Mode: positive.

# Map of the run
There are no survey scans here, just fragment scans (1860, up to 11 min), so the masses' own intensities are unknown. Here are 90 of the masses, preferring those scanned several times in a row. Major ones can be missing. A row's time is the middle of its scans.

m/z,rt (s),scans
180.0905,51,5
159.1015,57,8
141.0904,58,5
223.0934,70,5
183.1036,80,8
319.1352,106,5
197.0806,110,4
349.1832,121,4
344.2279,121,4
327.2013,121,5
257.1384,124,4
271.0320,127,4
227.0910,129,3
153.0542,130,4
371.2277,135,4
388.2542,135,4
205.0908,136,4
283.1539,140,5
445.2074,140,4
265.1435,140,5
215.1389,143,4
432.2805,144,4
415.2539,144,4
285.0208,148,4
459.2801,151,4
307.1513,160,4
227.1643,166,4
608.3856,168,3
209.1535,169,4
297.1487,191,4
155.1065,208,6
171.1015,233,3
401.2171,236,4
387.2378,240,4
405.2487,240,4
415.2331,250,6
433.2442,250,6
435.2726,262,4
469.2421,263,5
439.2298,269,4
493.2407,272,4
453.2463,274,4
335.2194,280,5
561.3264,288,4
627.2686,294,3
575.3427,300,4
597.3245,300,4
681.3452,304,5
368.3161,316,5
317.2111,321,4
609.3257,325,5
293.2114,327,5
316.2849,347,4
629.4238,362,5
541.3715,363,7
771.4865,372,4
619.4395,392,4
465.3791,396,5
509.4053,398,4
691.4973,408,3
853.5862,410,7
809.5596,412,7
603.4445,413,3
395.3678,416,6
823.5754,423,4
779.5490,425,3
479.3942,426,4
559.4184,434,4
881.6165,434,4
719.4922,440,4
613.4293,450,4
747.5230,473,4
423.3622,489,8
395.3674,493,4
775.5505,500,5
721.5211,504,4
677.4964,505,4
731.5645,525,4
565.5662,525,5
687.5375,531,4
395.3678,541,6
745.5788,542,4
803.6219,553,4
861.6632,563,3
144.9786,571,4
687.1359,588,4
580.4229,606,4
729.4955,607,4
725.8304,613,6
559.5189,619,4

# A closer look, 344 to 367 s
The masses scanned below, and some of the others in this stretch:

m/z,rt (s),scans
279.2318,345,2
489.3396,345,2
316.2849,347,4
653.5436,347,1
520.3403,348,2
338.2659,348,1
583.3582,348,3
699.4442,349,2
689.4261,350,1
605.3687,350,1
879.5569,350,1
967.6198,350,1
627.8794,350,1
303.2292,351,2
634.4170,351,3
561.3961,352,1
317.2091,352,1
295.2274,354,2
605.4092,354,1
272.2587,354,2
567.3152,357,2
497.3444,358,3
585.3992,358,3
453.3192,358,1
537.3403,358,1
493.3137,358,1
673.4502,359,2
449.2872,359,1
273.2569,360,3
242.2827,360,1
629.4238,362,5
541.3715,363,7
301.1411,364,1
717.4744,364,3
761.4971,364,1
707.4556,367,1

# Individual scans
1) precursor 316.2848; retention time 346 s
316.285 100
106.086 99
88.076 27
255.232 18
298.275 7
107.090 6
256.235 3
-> [M+H]+ of C18H37NO3; probably N,N-bis(2-hydroxyethyl)tetradecanamide, CCCCCCCCCCCCCC(=O)N(CCO)CCO or a near isomer. Confidence 0.73. Likely class: Fatty Acyls.
Peaks: 316.285: C18H38NO3+ precursor | 298.275: C18H36NO2+ | 255.232: C16H31O2+ | 106.086: C4H12NO2+ | 88.076: C4H10NO+

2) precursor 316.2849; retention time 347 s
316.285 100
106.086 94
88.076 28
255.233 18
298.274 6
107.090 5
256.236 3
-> [M+H]+ of C18H37NO3; probably N,N-bis(2-hydroxyethyl)tetradecanamide, CCCCCCCCCCCCCC(=O)N(CCO)CCO or a near isomer. Confidence 0.73. Likely class: Fatty Acyls.
Peaks: 316.285: C18H38NO3+ precursor | 298.274: C18H36NO2+ | 255.233: C16H31O2+ | 106.086: C4H12NO2+ | 88.076: C4H10NO+

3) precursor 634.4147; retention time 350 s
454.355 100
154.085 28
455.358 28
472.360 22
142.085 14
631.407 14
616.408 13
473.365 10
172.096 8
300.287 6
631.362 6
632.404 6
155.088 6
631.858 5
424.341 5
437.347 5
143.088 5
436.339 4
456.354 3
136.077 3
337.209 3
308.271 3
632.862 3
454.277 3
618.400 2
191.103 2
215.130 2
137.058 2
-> Ion formula probably C31H57N5NaO7+. Another ion of the same compound would help confirm this. Confidence 0.64.
Peaks: 454.355: C29H46N2O2+• | 154.085: C6H10N4O+•

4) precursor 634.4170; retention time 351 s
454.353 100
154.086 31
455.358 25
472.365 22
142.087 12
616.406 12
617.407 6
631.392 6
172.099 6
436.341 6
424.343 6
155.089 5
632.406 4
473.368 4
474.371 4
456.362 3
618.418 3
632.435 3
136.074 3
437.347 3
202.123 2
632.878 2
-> Losses from the precursor: H2O to 616.406, C6H10O5 to 472.365, C6H12O6 to 454.353. Low-mass fragments fit 154.086 C8H12NO2+.

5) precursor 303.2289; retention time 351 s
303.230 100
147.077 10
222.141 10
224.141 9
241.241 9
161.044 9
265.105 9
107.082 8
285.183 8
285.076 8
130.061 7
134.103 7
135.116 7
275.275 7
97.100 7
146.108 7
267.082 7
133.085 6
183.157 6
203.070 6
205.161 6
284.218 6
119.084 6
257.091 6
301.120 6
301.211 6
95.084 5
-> Composition C18H32NaO2+; not identified further. Another ion of the same compound would help confirm this.

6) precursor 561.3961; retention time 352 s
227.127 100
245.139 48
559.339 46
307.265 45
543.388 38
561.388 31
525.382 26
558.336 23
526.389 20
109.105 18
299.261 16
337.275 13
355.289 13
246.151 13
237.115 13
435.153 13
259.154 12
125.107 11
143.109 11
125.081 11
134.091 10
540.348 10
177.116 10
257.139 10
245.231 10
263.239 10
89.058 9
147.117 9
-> Ion formula probably C28H58NaO9+. A better scan would help confirm this.

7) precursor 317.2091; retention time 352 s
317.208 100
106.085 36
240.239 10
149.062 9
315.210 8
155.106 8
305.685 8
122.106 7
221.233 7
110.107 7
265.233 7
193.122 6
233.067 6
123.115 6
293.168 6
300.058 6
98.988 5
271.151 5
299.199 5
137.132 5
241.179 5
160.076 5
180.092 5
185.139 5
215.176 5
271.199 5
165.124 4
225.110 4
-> Ion formula probably C18H30NaO3+. A better scan would help confirm this.

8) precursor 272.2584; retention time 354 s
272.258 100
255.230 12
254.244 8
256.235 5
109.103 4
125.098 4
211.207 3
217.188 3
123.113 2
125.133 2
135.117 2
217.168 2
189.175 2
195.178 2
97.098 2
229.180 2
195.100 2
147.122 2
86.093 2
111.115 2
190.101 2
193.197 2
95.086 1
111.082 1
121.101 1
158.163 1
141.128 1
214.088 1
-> Composition C16H34NO2+; not identified further.

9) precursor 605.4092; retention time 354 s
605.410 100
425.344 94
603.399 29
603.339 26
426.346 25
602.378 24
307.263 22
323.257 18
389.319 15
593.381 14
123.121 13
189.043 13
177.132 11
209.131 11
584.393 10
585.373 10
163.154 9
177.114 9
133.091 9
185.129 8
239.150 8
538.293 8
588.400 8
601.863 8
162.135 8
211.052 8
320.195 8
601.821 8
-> Losses from the precursor: C6H12O6 to 425.344. Low-mass fragments fit 163.154 C6H19N4O+.

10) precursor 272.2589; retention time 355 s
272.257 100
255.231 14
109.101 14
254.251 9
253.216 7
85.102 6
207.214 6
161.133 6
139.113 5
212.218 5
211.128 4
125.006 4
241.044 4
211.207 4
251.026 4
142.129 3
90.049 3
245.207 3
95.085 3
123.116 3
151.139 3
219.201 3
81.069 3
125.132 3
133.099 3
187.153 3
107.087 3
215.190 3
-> Composition C16H34NO2+; not identified further.

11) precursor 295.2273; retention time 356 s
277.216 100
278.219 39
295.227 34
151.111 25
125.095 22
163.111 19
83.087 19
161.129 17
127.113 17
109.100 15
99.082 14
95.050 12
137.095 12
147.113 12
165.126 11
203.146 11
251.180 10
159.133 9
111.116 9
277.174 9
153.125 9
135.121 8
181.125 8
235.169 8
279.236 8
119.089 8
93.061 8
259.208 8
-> Composition C18H31O3+; not identified further.

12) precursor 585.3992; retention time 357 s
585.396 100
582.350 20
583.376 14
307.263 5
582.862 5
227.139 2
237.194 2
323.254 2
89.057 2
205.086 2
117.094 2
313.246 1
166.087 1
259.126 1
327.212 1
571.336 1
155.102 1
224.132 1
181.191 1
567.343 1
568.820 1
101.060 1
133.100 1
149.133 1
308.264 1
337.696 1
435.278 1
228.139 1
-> Low-mass fragments fit 166.087 C9H12NO2+, 149.133 C11H17+, 101.060 C5H9O2+.

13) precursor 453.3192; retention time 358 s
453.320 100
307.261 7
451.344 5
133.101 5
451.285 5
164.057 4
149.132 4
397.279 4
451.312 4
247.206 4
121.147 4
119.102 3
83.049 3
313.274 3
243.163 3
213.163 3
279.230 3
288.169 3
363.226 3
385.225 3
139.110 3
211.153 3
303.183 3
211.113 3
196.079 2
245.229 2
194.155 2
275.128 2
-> Ion formula probably C24H46NaO6+. A better scan would help confirm this.

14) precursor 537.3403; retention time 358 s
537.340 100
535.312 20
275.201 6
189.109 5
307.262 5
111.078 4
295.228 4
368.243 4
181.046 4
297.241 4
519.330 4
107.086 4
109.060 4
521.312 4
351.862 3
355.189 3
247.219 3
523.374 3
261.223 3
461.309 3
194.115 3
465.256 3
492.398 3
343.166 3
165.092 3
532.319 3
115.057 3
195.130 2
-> Ion formula probably C30H49O8+. A better scan would help confirm this.

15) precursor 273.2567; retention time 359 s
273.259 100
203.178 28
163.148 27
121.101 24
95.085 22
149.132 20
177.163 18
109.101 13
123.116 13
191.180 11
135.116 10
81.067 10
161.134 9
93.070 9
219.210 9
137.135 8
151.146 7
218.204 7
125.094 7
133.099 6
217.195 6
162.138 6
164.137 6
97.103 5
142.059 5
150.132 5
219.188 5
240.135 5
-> Ion formula probably C20H33+.

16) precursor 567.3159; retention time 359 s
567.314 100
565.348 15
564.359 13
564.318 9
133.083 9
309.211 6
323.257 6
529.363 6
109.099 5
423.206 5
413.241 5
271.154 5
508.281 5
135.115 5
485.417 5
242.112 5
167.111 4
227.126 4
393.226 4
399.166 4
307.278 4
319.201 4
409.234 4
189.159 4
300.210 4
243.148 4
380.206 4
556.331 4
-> Ion formula probably C28H48NaO10+. Another ion of the same compound would help confirm this.

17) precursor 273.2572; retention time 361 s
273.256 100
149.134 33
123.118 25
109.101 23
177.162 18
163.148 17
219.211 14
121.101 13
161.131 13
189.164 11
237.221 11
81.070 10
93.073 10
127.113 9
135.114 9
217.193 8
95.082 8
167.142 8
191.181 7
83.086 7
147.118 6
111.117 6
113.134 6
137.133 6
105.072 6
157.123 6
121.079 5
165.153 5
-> Composition C20H33+; not identified further.

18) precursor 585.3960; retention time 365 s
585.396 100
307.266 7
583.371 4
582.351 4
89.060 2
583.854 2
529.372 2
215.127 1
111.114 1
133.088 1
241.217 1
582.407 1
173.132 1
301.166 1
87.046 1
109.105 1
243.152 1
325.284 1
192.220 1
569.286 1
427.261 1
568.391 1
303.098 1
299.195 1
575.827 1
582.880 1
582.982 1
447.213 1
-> Ion formula probably C30H58NaO9+. The call may need more than this one scan.

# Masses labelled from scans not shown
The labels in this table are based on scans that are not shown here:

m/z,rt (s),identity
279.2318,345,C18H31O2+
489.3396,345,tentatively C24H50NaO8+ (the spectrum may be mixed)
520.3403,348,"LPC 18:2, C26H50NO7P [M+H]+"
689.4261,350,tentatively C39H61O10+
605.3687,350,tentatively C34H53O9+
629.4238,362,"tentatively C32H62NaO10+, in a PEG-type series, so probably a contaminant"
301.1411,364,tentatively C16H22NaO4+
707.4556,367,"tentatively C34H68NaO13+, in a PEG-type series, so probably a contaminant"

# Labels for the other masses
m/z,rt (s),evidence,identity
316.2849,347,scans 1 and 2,"likely N,N-bis(2-hydroxyethyl)tetradecanamide or an isomer, C18H37NO3 [M+H]+, usually a lab contaminant"
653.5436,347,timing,"probably [2M+Na]+ of the molecule that gives 316.2849 (likely N,N-bis(2-hydroxyethyl)tetradecanamide or an isomer), usually a lab contaminant"
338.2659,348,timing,"probably [M+Na]+ of the molecule that gives 316.2849 (likely N,N-bis(2-hydroxyethyl)tetradecanamide or an isomer), usually a lab contaminant"
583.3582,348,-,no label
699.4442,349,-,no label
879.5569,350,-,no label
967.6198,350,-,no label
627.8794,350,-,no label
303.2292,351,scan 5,probably C18H32NaO2+
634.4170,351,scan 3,tentatively C31H57N5NaO7+
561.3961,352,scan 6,tentatively C28H58NaO9+
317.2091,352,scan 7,tentatively C18H30NaO3+
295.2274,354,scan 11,probably C18H31O3+
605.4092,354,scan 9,no label
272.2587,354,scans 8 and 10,probably C16H34NO2+
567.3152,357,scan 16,tentatively C28H48NaO10+
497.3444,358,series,"probably a PEG-type polymer or detergent, one of a series with steps of C2H4O"
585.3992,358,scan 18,"tentatively C30H58NaO9+, in a PEG-type series, so probably a contaminant"
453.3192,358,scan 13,"tentatively C24H46NaO6+, in a PEG-type series, so probably a contaminant"
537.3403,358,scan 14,tentatively C30H49O8+
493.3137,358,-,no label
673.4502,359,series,"probably a PEG-type polymer or detergent, one of a series with steps of C2H4O"
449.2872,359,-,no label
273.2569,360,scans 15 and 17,tentatively C20H33+
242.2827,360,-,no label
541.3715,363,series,"probably a PEG-type polymer or detergent, one of a series with steps of C2H4O"
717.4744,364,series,"probably a PEG-type polymer or detergent, one of a series with steps of C2H4O"
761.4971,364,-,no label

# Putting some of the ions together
- At 347 s, 3 masses probably come from one molecule, likely N,N-bis(2-hydroxyethyl)tetradecanamide or an isomer (C18H37NO3), usually a lab contaminant: 316.2849 [M+H]+, 338.2659 [M+Na]+ and 653.5436 [2M+Na]+.